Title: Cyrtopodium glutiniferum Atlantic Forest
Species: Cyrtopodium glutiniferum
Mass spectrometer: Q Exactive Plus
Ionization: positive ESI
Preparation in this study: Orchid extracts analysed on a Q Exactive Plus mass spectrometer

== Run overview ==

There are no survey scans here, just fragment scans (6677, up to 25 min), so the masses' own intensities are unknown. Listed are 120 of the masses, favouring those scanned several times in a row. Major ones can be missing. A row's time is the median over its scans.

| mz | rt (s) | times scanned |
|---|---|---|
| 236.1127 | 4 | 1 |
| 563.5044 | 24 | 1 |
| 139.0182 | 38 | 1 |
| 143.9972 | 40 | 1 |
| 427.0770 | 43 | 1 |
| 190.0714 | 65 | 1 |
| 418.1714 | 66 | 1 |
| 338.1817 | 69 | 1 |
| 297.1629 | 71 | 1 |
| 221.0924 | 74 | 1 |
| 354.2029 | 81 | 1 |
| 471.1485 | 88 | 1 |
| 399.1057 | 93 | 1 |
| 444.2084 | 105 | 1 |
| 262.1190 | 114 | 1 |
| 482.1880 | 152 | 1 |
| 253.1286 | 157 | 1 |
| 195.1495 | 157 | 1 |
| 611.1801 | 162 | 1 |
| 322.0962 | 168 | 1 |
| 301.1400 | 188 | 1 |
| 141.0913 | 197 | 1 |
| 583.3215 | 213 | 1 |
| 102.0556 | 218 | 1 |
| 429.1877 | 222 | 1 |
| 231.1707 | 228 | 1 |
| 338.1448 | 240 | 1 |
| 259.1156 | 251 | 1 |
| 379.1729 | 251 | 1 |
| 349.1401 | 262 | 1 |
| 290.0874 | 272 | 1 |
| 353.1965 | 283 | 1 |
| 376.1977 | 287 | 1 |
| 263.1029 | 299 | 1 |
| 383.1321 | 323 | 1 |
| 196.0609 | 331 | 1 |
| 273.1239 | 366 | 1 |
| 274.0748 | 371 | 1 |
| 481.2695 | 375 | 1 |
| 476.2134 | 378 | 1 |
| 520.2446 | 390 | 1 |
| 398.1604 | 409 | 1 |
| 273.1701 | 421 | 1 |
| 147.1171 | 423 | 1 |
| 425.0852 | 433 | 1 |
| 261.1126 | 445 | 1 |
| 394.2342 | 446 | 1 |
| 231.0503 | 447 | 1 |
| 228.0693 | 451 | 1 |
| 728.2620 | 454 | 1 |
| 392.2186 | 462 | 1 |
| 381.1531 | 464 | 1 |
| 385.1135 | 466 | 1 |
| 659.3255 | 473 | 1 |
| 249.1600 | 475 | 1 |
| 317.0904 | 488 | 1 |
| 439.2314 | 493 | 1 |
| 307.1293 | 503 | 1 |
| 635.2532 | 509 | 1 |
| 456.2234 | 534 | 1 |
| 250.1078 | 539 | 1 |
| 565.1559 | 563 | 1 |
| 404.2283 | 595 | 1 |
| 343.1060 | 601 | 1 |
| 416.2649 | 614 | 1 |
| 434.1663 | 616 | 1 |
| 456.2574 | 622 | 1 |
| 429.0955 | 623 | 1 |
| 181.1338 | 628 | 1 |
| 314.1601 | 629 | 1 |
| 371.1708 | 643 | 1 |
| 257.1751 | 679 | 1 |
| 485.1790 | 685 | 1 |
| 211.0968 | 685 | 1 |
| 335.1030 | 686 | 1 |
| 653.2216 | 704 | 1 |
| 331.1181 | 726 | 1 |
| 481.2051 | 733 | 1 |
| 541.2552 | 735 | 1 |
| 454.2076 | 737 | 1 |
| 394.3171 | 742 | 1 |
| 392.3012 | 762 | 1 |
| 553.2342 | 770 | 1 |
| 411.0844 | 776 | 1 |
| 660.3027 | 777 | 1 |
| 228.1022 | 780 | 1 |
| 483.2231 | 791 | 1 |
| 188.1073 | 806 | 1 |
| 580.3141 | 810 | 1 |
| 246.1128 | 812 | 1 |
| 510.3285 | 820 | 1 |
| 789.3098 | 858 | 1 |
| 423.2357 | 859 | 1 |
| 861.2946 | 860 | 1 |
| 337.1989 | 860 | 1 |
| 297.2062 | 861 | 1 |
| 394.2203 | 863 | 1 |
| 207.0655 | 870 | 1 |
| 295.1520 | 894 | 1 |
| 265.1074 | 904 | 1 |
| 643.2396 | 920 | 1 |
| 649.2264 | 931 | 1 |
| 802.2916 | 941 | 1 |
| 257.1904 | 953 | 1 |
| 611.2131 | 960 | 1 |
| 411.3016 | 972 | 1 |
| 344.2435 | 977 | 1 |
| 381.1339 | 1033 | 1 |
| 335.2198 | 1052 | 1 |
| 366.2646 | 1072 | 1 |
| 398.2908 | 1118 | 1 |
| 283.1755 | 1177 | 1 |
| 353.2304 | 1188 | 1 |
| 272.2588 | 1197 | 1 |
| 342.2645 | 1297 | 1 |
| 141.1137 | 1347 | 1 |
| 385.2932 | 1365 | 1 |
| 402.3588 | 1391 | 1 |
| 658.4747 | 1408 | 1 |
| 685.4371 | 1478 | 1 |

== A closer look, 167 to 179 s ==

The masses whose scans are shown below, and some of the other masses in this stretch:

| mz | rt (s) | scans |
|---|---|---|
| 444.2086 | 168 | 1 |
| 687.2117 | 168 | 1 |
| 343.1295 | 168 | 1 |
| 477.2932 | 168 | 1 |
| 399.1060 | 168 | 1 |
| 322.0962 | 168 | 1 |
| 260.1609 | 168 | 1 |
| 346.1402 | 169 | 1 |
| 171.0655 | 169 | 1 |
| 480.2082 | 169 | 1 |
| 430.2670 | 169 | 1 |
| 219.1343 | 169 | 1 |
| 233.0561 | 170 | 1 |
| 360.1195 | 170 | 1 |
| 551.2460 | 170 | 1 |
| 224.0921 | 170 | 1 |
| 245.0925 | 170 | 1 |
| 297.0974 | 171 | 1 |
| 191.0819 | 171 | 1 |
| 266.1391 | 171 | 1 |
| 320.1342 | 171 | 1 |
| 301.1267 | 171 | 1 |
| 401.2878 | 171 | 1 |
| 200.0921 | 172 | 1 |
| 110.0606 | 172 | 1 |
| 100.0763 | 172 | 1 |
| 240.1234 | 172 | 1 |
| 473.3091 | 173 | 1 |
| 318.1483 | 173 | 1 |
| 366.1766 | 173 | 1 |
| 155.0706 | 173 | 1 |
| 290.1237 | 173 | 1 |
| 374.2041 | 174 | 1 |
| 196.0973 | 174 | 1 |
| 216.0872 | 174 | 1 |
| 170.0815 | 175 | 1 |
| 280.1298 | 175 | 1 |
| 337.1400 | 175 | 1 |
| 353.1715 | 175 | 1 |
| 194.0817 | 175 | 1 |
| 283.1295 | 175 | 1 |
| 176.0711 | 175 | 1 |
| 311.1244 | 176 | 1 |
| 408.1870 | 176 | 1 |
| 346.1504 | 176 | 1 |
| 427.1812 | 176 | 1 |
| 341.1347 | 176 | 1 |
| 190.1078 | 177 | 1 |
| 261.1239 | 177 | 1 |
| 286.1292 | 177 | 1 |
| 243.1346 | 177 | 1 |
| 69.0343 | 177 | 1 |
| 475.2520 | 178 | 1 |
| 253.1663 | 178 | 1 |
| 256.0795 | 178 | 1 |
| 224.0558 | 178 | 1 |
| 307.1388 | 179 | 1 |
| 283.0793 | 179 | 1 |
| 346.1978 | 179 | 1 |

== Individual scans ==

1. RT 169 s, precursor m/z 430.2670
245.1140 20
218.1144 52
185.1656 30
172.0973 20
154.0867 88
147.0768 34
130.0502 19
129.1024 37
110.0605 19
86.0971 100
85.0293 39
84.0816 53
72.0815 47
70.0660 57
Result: Small ions: 154.0867 C8H12NO2+, 147.0768 C5H11N2O3+, 130.0502 C5H8NO3+, 110.0605 C6H8NO+, 86.0971 C5H12N+, 85.0293 C4H5O2+, 84.0816 C5H10N+, 72.0815 C4H10N+, 70.0660 C4H8N+. Commonly read as 84.0816 (lysine or pipecolate immonium), 70.0660 (proline immonium), though other structures fit. Ranked ion formulas (unconfirmed): C19H36N5O6+ 0.29.

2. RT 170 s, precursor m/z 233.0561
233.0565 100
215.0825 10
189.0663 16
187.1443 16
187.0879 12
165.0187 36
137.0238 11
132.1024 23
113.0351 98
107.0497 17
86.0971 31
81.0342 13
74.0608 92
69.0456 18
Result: Ion formula probably C11H9N2O4+.
Peaks:
- 233.0565 precursor
- 189.0663 C10H9N2O2+ (CO2 lost)
- 165.0187 C8H5O4+ (C3H4N2 lost)
- 137.0238 C7H5O3+ (C4H4N2O lost)
- 113.0351 C4H5N2O2+ (C7H4O2 lost)
- 107.0497 C7H7O+ (C4H2N2O3 lost)
- 81.0342 C5H5O+ (C6H4N2O3 lost)
- 69.0456 C3H5N2+ (C8H4O4 lost)

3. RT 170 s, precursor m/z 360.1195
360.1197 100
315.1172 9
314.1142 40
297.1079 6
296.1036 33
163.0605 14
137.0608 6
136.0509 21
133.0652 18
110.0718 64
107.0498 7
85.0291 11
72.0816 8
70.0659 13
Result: Ion C17H18N3O6+, likely [M+H]+ of C17H17N3O6; structure open.
Peaks:
- 360.1197 precursor
- 296.1036 C16H14N3O3+ (CH2O2 + H2O lost)
- 163.0605 C6H11O5+ (C11H7N3O lost)
- 137.0608 C8H9O2+
- 136.0509 C6H6N3O+
- 133.0652 C9H9O+
- 110.0718 C5H8N3+
- 107.0498 C7H7O+
- 85.0291 C4H5O2+
- 72.0816 C4H10N+
- 70.0659 C4H8N+

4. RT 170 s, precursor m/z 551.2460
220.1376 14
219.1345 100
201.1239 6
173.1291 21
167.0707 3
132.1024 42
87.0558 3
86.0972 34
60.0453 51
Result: Small ions: 173.1291 C8H17N2O2+, 132.1024 C6H14NO2+, 86.0972 C5H12N+. Commonly read as 86.0972 (leucine or isoleucine immonium), though other structures fit.

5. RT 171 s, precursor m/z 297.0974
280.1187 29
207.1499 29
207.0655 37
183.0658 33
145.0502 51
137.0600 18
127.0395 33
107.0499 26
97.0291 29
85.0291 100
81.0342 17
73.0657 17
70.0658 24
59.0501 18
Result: Small ions: 145.0502 C6H9O4+, 127.0395 C6H7O3+, 107.0499 C7H7O+, 97.0291 C5H5O2+, 85.0291 C4H5O2+, 81.0342 C5H5O+, 73.0657 C4H9O+, 70.0658 C4H8N+. Commonly read as 70.0658 (proline immonium), though other structures fit.

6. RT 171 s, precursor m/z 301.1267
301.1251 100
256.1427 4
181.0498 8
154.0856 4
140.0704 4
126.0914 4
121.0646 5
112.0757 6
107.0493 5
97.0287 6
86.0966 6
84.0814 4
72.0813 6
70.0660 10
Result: Neutral losses: C6H12O6 to 121.0646. Small ions: 107.0493 C7H7O+, 97.0287 C5H5O2+, 86.0966 C5H12N+, 84.0814 C5H10N+, 72.0813 C4H10N+, 70.0660 C4H8N+. Commonly read as 86.0966 (leucine or isoleucine immonium), 84.0814 (lysine or pipecolate immonium), 70.0660 (proline immonium), though other structures fit.

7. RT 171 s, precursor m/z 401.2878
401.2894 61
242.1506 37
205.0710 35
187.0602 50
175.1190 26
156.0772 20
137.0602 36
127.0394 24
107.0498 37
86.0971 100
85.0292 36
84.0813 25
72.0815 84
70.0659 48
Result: [M+H]+ of C18H36N6O4; a weak lead is isoleucylleucylarginine, CCC(C)C(N)C(=O)NC(CC(C)C)C(=O)NC(CCCN=C(N)N)C(=O)O or something close to it. The call may need more than this one scan.
Peaks:
- 401.2894 precursor
- 242.1506 C11H20N3O3+ (C7H17N3O lost)
- 187.0602 C6H9N3O4+•
- 175.1190 C6H15N4O2+
- 156.0772 C6H10N3O2+
- 137.0602 C8H9O2+
- 127.0394 C6H7O3+
- 107.0498 C7H7O+
- 86.0971 C5H12N+
- 85.0292 C4H5O2+
- 84.0813 C5H10N+
- 72.0815 C4H10N+
- 70.0659 C4H8N+

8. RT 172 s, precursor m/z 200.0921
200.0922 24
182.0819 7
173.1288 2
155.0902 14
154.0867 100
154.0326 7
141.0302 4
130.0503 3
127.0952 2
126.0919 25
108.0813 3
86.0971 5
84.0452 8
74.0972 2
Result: The ion is C9H14NO4+.
Peaks:
- 200.0922 precursor
- 182.0819 C9H12NO3+ (H2O lost)
- 154.0867 C8H12NO2+ (CH2O2 lost)
- 126.0919 C7H12NO+ (C2H2O3 lost)
- 86.0971 C5H12N+ (C4H2O4 lost)
- 84.0452 C4H6NO+ (C5H8O3 lost)

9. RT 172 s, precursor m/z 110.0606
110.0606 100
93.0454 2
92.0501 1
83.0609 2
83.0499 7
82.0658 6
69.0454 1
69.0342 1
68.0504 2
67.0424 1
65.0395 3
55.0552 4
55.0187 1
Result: The ion is C6H8NO+.
Peaks:
- 110.0606 precursor
- 92.0501 C6H6N+ (H2O lost)
- 83.0499 C5H7O+ (HCN lost)
- 82.0658 C5H8N+ (CO lost)
- 69.0342 C4H5O+ (C2H3N lost)
- 68.0504 C4H6N+ (C2H2O lost)
- 65.0395 C5H5+ (CH3NO lost)
- 55.0552 C4H7+ (C2HNO lost)
- 55.0187 C3H3O+ (C3H5N lost)

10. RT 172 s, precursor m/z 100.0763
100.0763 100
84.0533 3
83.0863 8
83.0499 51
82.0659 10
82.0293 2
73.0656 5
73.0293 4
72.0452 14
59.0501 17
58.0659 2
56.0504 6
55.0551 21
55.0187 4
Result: The ion is C5H10NO+.
Peaks:
- 100.0763 precursor
- 83.0499 C5H7O+ (NH3 lost)
- 82.0659 C5H8N+ (H2O lost)
- 73.0656 C4H9O+ (HCN lost)
- 72.0452 C3H6NO+ (C2H4 lost)
- 59.0501 C3H7O+ (C2H3N lost)
- 56.0504 C3H6N+ (C2H4O lost)
- 55.0551 C4H7+ (CH3NO lost)
- 55.0187 C3H3O+ (C2H7N lost)

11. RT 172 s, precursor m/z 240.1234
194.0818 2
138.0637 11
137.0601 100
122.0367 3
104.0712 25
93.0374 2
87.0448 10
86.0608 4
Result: The ion is C12H18NO4+.
Peaks:
- 137.0601 C8H9O2+ (C4H9NO2 lost)
- 104.0712 C4H10NO2+ (C8H8O2 lost)
- 87.0448 C4H7O2+ (C8H11NO2 lost)

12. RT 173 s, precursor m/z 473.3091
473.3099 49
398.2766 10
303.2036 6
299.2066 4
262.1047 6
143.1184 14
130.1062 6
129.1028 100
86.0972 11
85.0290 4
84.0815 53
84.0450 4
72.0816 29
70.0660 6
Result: Ion C21H41N6O6+, likely [M+H]+ of C21H40N6O6; structure open. Class: Polypeptides.
Peaks:
- 473.3099 precursor
- 303.2036 C13H27N4O4+ (C8H14N2O2 lost)
- 262.1047 C9H16N3O6+
- 143.1184 C7H15N2O+
- 129.1028 C6H13N2O+
- 86.0972 C5H12N+
- 85.0290 C4H5O2+
- 84.0815 C5H10N+
- 72.0816 C4H10N+
- 70.0660 C4H8N+

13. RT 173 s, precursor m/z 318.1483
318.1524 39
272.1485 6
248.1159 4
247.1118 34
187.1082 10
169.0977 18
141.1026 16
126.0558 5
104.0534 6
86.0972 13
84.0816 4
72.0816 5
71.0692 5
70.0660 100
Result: [M+H]+ of C13H23N3O4S; a weak lead is Ala-Pro-Met, CSCCC(NC(=O)C1CCCN1C(=O)C(C)N)C(=O)O or something close to it.
Peaks:
- 318.1524 precursor
- 247.1118 C10H19N2O3S+ (C3H5NO lost)
- 187.1082 C8H15N2O3+ (C5H9NOS lost)
- 169.0977 C8H13N2O2+ (C5H11NO2S lost)
- 141.1026 C7H13N2O+ (C6H11NO3S lost)
- 126.0558 C6H8NO2+ (C7H16N2O2S lost)
- 104.0534 C4H10NS+
- 86.0972 C5H12N+
- 72.0816 C4H10N+
- 70.0660 C4H8N+
Ranked candidates for C13H23N3O4S [M+H]+:
- Ala-Pro-Met, CSCCC(NC(=O)C1CCCN1C(=O)C(C)N)C(=O)O, p=0.42
- none of these, p=0.58

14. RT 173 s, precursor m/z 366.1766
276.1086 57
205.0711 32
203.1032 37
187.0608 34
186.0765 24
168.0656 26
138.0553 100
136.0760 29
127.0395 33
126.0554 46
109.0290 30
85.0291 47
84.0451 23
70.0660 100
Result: Ion formula probably C15H28NO9+.
Peaks:
- 276.1086 C11H18NO7+ (C4H10O2 lost)
- 205.0711 C8H13O6+ (C7H15NO3 lost)
- 187.0608 C8H11O5+ (C7H17NO4 lost)
- 186.0765 C8H12NO4+ (C7H16O5 lost)
- 168.0656 C8H10NO3+
- 138.0553 C7H8NO2+
- 136.0760 C8H10NO+
- 127.0395 C6H7O3+
- 126.0554 C6H8NO2+
- 109.0290 C6H5O2+
- 85.0291 C4H5O2+
- 84.0451 C4H6NO+
- 70.0660 C4H8N+

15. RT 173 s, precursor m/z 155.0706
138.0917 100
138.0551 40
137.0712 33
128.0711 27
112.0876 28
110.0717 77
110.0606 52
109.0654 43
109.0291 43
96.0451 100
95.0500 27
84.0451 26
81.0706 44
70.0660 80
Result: Neutral losses: CH2O2 to 109.0654, C2H6O to 109.0291, C2H4O2 to 95.0500, C2H2O3 to 81.0706. Small ions: 110.0717 C5H8N3+, 110.0606 C6H8NO+, 109.0654 C7H9O+, 109.0291 C6H5O2+, 96.0451 C5H6NO+, 95.0500 C6H7O+, 84.0451 C4H6NO+, 81.0706 C6H9+. Commonly read as 110.0717 (histidine immonium), 84.0451 (glutamate or glutamine fragment), though other structures fit.

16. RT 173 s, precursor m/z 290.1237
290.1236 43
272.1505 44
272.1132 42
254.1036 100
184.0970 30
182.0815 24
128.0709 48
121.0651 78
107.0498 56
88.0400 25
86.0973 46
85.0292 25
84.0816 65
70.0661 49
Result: The ion is C12H20NO7+.
Peaks:
- 290.1236 precursor
- 254.1036 C12H16NO5+ (2 H2O lost)
- 184.0970 C9H14NO3+ (C3H6O4 lost)
- 182.0815 C9H12NO3+ (C3H8O4 lost)
- 128.0709 C6H10NO2+ (C6H10O5 lost)
- 121.0651 C8H9O+ (C4H11NO6 lost)
- 107.0498 C7H7O+ (C5H13NO6 lost)
- 88.0400 C3H6NO2+
- 86.0973 C5H12N+
- 85.0292 C4H5O2+
- 84.0816 C5H10N+
- 70.0661 C4H8N+

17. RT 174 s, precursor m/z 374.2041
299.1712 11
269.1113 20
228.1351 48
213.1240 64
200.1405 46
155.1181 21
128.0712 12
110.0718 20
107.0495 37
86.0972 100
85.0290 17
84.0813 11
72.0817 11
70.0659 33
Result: Ion C15H28N5O6+, likely [M+H]+ of C15H27N5O6; structure open.
Peaks:
- 228.1351 C10H18N3O3+ (C5H10N2O3 lost)
- 213.1240 C10H17N2O3+ (C5H11N3O3 lost)
- 200.1405 C9H18N3O2+ (C6H10N2O4 lost)
- 155.1181 C8H15N2O+
- 128.0712 C6H10NO2+
- 110.0718 C5H8N3+
- 107.0495 C7H7O+
- 86.0972 C5H12N+
- 85.0290 C4H5O2+
- 84.0813 C5H10N+
- 72.0817 C4H10N+
- 70.0659 C4H8N+

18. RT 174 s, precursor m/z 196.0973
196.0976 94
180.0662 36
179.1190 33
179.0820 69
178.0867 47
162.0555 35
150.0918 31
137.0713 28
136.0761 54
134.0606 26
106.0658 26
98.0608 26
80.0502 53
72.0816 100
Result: Ion C10H14NO3+, likely [M+H]+ of C10H13NO3; structure open.
Peaks:
- 196.0976 precursor
- 180.0662 C9H10NO3+ (CH4 lost)
- 178.0867 C10H12NO2+ (H2O lost)
- 162.0555 C9H8NO2+
- 150.0918 C9H12NO+ (CH2O2 lost)
- 136.0761 C8H10NO+ (C2H4O2 lost)
- 134.0606 C8H8NO+ (C2H6O2 lost)
- 106.0658 C7H8N+ (C3H6O3 lost)
- 98.0608 C5H8NO+ (C5H6O2 lost)
- 80.0502 C5H6N+ (C5H8O3 lost)
- 72.0816 C4H10N+ (C6H4O3 lost)
Ranked candidates for C10H13NO3 [M+H]+:
- N-Acetyldopamine, CC(=O)NCCc1ccc(O)c(O)c1, p=0.45
- 8a-hydroxy-4,7-dimethyl-2,3-dihydro-1,4-benzoxazin-6-one, CC1=CC2(O)OCCN(C)C2=CC1=O, p=0.11
- none of these, p=0.44

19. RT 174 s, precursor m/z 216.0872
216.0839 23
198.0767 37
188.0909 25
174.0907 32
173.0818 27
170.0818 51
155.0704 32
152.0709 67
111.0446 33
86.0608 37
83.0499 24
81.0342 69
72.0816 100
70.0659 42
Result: The ion is C9H14NO5+.
Peaks:
- 198.0767 C9H12NO4+ (H2O lost)
- 173.0818 C8H13O4+ (HNCO lost)
- 170.0818 C8H12NO3+ (CH2O2 lost)
- 155.0704 C8H11O3+ (CH3NO2 lost)
- 152.0709 C8H10NO2+ (CH2O2 + H2O lost)
- 111.0446 C6H7O2+ (C3H7NO3 lost)
- 86.0608 C4H8NO+ (C5H6O4 lost)
- 83.0499 C5H7O+ (C4H7NO4 lost)
- 81.0342 C5H5O+ (C4H9NO4 lost)
- 72.0816 C4H10N+ (C5H4O5 lost)
- 70.0659 C4H8N+ (C5H6O5 lost)

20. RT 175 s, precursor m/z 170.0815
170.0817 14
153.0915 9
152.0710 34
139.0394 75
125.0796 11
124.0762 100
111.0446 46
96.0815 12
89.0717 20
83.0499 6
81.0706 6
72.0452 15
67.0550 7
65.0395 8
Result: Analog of Penicillic acid (C=C(C)C(=O)C(=CC(=O)O)OC); mass difference -0.9840, +HN -O. Ion C8H12NO3+, neutral C8H11NO3. The formula is firmer than the structure.
Peaks:
- 170.0817 precursor
- 152.0710 C8H10NO2+ (H2O lost)
- 139.0394 C7H7O3+ (CH5N lost)
- 124.0762 C7H10NO+ (CH2O2 lost)
- 111.0446 C6H7O2+ (C2H5NO lost)
- 96.0815 C6H10N+ (C2H2O3 lost)
- 83.0499 C5H7O+ (C3H5NO2 lost)
- 81.0706 C6H9+ (C2H3NO3 lost)
- 72.0452 C3H6NO+ (C5H6O2 lost)
- 67.0550 C5H7+ (C3H5NO3 lost)
- 65.0395 C5H5+ (C3H7NO3 lost)

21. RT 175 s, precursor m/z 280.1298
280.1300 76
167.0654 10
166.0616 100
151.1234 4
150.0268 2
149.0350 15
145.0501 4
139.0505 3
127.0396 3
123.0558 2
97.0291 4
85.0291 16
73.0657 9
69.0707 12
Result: Ion C13H18N3O4+, likely [M]+ of C13H18N3O4; structure open.
Peaks:
- 280.1300 precursor
- 166.0616 C7H8N3O2+ (C6H10O2 lost)
- 151.1234 C9H15N2+ (C4H3NO4 lost)
- 149.0350 C7H5N2O2+ (C6H13NO2 lost)
- 145.0501 C6H9O4+ (C7H9N3 lost)
- 85.0291 C4H5O2+ (C9H13N3O2 lost)
- 73.0657 C4H9O+
- 69.0707 C5H9+
Ranked candidates for C13H18N3O4 [M]+:
- NC(=O)c1cc(C(N)=O)c[n+](CCCCCC(=O)O)c1 (in silico), p=0.15
- none of these, p=0.85

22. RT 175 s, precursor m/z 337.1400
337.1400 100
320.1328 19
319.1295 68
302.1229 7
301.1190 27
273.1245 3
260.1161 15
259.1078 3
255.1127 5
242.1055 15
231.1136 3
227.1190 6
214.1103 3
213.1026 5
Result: Ion C16H21N2O6+, likely [M+H]+ of C16H20N2O6; structure open.

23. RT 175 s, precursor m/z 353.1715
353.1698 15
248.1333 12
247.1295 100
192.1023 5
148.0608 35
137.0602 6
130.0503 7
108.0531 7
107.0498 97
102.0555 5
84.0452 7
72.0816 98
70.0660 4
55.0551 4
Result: Ion C17H25N2O6+, likely [M+H]+ of C17H24N2O6; structure open.
Peaks:
- 353.1698 precursor
- 247.1295 C10H19N2O5+ (C7H6O lost)
- 192.1023 C11H14NO2+ (C6H11NO4 lost)
- 148.0608 C5H10NO4+
- 137.0602 C8H9O2+
- 130.0503 C5H8NO3+
- 107.0498 C7H7O+
- 102.0555 C4H8NO2+
- 84.0452 C4H6NO+
- 72.0816 C4H10N+
- 70.0660 C4H8N+
- 55.0551 C4H7+

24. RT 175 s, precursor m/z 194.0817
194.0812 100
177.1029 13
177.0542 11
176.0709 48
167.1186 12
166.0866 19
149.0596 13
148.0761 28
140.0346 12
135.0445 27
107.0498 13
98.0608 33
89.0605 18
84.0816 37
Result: Ion C10H12NO3+, likely [M+H]+ of C10H11NO3; structure open.
Peaks:
- 194.0812 precursor
- 176.0709 C10H10NO2+ (H2O lost)
- 166.0866 C9H12NO2+ (CO lost)
- 149.0596 C9H9O2+ (CH3NO lost)
- 148.0761 C9H10NO+ (CH2O2 lost)
- 140.0346 C6H6NO3+ (C4H6 lost)
- 135.0445 C8H7O2+ (C2H5NO lost)
- 107.0498 C7H7O+ (C3H5NO2 lost)
- 98.0608 C5H8NO+ (C5H4O2 lost)
- 89.0605 C4H9O2+ (C6H3NO lost)

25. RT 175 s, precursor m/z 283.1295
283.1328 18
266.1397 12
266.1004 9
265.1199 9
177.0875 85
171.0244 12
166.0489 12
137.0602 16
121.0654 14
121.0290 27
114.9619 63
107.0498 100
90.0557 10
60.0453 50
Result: Ion C13H19N2O5+, likely [M+H]+ of C13H18N2O5; structure open. Class: Carboxylic acids and derivatives.
Peaks:
- 283.1328 precursor
- 265.1199 C13H17N2O4+ (H2O lost)
- 177.0875 C6H13N2O4+ (C7H6O lost)
- 137.0602 C8H9O2+ (C5H10N2O3 lost)
- 121.0654 C8H9O+ (C5H10N2O4 lost)
- 121.0290 C7H5O2+ (C6H14N2O3 lost)
- 107.0498 C7H7O+ (C6H12N2O4 lost)
- 90.0557 C3H8NO2+ (C10H11NO3 lost)
- 60.0453 C2H6NO+

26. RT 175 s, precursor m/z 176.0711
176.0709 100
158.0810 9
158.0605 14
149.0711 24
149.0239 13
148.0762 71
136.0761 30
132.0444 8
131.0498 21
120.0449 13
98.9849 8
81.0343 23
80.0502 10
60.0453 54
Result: The ion is C10H10NO2+.
Peaks:
- 176.0709 precursor
- 158.0605 C10H8NO+ (H2O lost)
- 148.0762 C9H10NO+ (CO lost)
- 132.0444 C8H6NO+ (C2H4O lost)
- 131.0498 C9H7O+ (CH3NO lost)
- 120.0449 C7H6NO+ (C3H4O lost)
- 81.0343 C5H5O+ (C5H5NO lost)
- 80.0502 C5H6N+ (C5H4O2 lost)
- 60.0453 C2H6NO+ (C8H4O lost)

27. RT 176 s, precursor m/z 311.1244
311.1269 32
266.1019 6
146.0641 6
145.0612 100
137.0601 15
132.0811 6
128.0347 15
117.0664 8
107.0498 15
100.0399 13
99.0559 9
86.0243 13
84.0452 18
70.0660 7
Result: Ion C14H19N2O6+, likely [M+H]+ of C14H18N2O6; structure open.
Peaks:
- 311.1269 precursor
- 145.0612 C5H9N2O3+ (C9H10O3 lost)
- 137.0601 C8H9O2+ (C6H10N2O4 lost)
- 132.0811 C9H10N+ (C5H9NO6 lost)
- 128.0347 C5H6NO3+ (C9H13NO3 lost)
- 117.0664 C4H9N2O2+ (C10H10O4 lost)
- 107.0498 C7H7O+
- 100.0399 C4H6NO2+
- 99.0559 C4H7N2O+
- 86.0243 C3H4NO2+
- 84.0452 C4H6NO+
- 70.0660 C4H8N+

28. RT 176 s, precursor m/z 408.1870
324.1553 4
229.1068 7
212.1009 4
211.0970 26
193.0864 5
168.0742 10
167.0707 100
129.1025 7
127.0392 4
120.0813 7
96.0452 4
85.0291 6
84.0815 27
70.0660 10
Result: The ion is C17H30NO10+.
Peaks:
- 211.0970 C11H15O4+ (C6H15NO6 lost)
- 193.0864 C11H13O3+
- 167.0707 C9H11O3+
- 85.0291 C4H5O2+

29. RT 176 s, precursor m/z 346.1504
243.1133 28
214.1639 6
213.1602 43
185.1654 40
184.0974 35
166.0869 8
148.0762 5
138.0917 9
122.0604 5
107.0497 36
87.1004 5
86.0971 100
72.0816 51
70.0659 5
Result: Neutral losses: C6H10O5 to 184.0974. Small ions: 138.0917 C8H12NO+, 107.0497 C7H7O+, 86.0971 C5H12N+, 72.0816 C4H10N+. Commonly read as 86.0971 (leucine or isoleucine immonium), though other structures fit.

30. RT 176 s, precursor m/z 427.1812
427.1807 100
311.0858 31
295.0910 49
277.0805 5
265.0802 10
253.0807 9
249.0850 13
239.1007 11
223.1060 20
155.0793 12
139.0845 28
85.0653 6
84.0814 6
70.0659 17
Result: [M+Na]+ of C16H28N4O8; a weak lead is CC(=O)NCCCNC(=O)CC(O)(CC(=O)NCCCN(O)C(C)=O)C(=O)O or something close to it.
Peaks:
- 427.1807 precursor
- 311.0858 C11H16N2NaO7+ (C5H12N2O lost)
- 277.0805 C11H14N2NaO5+ (C5H14N2O3 lost)
- 253.0807 C9H14N2NaO5+ (C7H14N2O3 lost)
- 223.1060 C9H16N2NaO3+
- 139.0845 C5H12N2NaO+
- 85.0653 C5H9O+
- 84.0814 C5H10N+
- 70.0659 C4H8N+
Ranked candidates for C16H28N4O8 [M+Na]+:
- CC(=O)NCCCNC(=O)CC(O)(CC(=O)NCCCN(O)C(C)=O)C(=O)O, p=0.27
- none of these, p=0.73

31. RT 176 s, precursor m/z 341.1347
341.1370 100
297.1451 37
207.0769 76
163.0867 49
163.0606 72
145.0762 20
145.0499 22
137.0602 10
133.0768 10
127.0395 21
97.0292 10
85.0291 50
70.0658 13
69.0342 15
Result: The ion is C15H21N2O7+.
Peaks:
- 341.1370 precursor
- 207.0769 C10H11N2O3+ (C5H10O4 lost)
- 163.0867 C9H11N2O+ (C6H10O6 lost)
- 163.0606 C6H11O5+ (C9H10N2O2 lost)
- 145.0762 C9H9N2+ (C6H12O7 lost)
- 145.0499 C6H9O4+ (C9H12N2O3 lost)
- 137.0602 C8H9O2+
- 133.0768 C8H9N2+
- 127.0395 C6H7O3+
- 97.0292 C5H5O2+
- 85.0291 C4H5O2+
- 70.0658 C4H8N+
- 69.0342 C4H5O+

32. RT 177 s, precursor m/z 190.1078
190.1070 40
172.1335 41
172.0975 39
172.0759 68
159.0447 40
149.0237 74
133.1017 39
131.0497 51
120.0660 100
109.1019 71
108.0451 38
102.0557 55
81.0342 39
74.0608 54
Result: The ion is C8H16NO4+.
Peaks:
- 190.1070 precursor
- 172.0975 C8H14NO3+ (H2O lost)
- 120.0660 C4H10NO3+ (C4H6O lost)
- 108.0451 C6H6NO+
- 102.0557 C4H8NO2+ (C4H8O2 lost)
- 81.0342 C5H5O+
- 74.0608 C3H8NO+ (C5H8O3 lost)

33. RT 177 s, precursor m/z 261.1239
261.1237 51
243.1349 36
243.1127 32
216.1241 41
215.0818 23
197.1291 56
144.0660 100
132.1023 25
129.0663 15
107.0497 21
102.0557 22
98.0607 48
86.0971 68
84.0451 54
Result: Ion formula probably C14H17N2O3+.
Peaks:
- 261.1237 precursor
- 215.0818 C12H11N2O2+ (C2H6O lost)
- 144.0660 C6H10NO3+ (C8H7N lost)
- 129.0663 C5H9N2O2+ (C9H8O lost)
- 107.0497 C7H7O+ (C7H10N2O2 lost)
- 102.0557 C4H8NO2+ (C10H9NO lost)
- 98.0607 C5H8NO+ (C9H9NO2 lost)
- 86.0971 C5H12N+ (C9H5NO3 lost)
- 84.0451 C4H6NO+ (C10H11NO2 lost)

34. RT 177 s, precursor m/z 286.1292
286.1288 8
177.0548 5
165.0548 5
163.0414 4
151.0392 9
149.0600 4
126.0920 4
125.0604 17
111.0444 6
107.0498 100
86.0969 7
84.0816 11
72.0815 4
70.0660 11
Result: Ion C13H20NO6+, likely [M+H]+ of C13H19NO6; structure open.
Peaks:
- 286.1288 precursor
- 177.0548 C10H9O3+
- 165.0548 C9H9O3+ (C4H11NO3 lost)
- 151.0392 C8H7O3+ (C5H13NO3 lost)
- 149.0600 C9H9O2+ (C4H11NO4 lost)
- 126.0920 C7H12NO+ (C6H8O5 lost)
- 125.0604 C7H9O2+ (C6H11NO4 lost)
- 111.0444 C6H7O2+ (C7H13NO4 lost)
- 107.0498 C7H7O+ (C6H13NO5 lost)
- 86.0969 C5H12N+
- 84.0816 C5H10N+
- 72.0815 C4H10N+
- 70.0660 C4H8N+
Ranked candidates for C13H19NO6 [M+H]+:
- NCc1ccccc1OC1OC(CO)C(O)C(O)C1O, p=0.25
- none of these, p=0.75

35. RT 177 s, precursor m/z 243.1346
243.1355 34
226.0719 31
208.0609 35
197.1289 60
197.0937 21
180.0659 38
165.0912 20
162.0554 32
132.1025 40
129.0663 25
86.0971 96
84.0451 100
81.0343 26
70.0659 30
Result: The ion is C11H19N2O4+.
Peaks:
- 243.1355 precursor
- 197.1289 C10H17N2O2+ (CH2O2 lost)
- 197.0937 C9H13N2O3+ (C2H6O lost)
- 180.0659 C9H10NO3+
- 165.0912 C10H13O2+ (CH6N2O2 lost)
- 162.0554 C9H8NO2+
- 132.1025 C6H14NO2+ (C5H5NO2 lost)
- 129.0663 C5H9N2O2+ (C6H10O2 lost)
- 86.0971 C5H12N+ (C6H7NO4 lost)
- 84.0451 C4H6NO+ (C7H13NO3 lost)
- 81.0343 C5H5O+ (C6H14N2O3 lost)
- 70.0659 C4H8N+ (C7H11NO4 lost)

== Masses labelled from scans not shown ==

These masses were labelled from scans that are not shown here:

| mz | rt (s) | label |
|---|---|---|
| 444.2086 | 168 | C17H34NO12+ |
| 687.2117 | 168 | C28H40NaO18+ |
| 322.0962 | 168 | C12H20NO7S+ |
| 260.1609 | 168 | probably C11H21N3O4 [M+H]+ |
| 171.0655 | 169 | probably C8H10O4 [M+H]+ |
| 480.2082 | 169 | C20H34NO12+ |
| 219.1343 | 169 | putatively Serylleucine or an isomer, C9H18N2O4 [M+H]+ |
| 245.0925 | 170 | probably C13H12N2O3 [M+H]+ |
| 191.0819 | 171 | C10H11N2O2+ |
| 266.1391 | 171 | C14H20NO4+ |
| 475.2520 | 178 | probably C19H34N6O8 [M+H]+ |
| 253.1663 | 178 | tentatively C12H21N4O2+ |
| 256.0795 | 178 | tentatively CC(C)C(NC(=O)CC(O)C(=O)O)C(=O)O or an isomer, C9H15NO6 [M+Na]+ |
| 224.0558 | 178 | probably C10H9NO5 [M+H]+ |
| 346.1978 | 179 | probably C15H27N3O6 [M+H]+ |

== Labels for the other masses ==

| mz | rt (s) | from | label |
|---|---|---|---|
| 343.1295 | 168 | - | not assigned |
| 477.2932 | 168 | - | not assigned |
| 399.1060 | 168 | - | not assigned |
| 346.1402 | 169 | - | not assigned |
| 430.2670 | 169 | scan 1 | not assigned |
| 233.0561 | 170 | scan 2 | tentatively C11H9N2O4+ |
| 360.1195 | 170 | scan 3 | probably C17H17N3O6 [M+H]+ |
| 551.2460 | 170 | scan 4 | not assigned |
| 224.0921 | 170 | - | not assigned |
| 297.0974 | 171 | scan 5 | not assigned |
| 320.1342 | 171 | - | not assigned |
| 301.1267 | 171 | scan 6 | not assigned |
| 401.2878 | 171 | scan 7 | tentatively isoleucylleucylarginine or an isomer, C18H36N6O4 [M+H]+ |
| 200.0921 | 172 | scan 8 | C9H14NO4+ |
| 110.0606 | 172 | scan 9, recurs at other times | C6H8NO+ (perhaps background, or a peak's tail) |
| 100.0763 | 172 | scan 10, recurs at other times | C5H10NO+ (perhaps background, or a peak's tail) |
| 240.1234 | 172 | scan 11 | C12H18NO4+ |
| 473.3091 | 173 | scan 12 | probably C21H40N6O6 [M+H]+ |
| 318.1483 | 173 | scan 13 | tentatively Ala-Pro-Met or an isomer, C13H23N3O4S [M+H]+ |
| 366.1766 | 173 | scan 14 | tentatively C15H28NO9+ |
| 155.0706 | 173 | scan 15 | not assigned |
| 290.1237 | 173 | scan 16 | C12H20NO7+ |
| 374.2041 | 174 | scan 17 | probably C15H27N5O6 [M+H]+ |
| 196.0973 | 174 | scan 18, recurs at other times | probably C10H13NO3 [M+H]+ (perhaps background, or a peak's tail) |
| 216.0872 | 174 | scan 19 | C9H14NO5+ |
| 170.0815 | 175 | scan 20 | C8H12NO3+ |
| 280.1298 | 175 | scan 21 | probably C13H18N3O4 [M]+ |
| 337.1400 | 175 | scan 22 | probably C16H20N2O6 [M+H]+ |
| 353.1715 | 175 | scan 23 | probably C17H24N2O6 [M+H]+ |
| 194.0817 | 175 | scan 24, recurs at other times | probably C10H11NO3 [M+H]+ (perhaps background, or a peak's tail) |
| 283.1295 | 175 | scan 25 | probably C13H18N2O5 [M+H]+ |
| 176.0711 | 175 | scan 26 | C10H10NO2+ |
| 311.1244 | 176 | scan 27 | probably C14H18N2O6 [M+H]+ |
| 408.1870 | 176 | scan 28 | C17H30NO10+ |
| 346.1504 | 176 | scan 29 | not assigned |
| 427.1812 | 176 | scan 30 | tentatively CC(=O)NCCCNC(=O)CC(O)(CC(=O)NCCCN(O)C(C)=O)C(=O)O or an isomer, C16H28N4O8 [M+Na]+ |
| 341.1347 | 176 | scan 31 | C15H21N2O7+ |
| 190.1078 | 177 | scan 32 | C8H16NO4+ |
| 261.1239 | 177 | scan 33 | tentatively C14H17N2O3+ |
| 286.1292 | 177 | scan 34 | probably C13H19NO6 [M+H]+ |
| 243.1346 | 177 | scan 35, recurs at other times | C11H19N2O4+ (perhaps background, or a peak's tail) |
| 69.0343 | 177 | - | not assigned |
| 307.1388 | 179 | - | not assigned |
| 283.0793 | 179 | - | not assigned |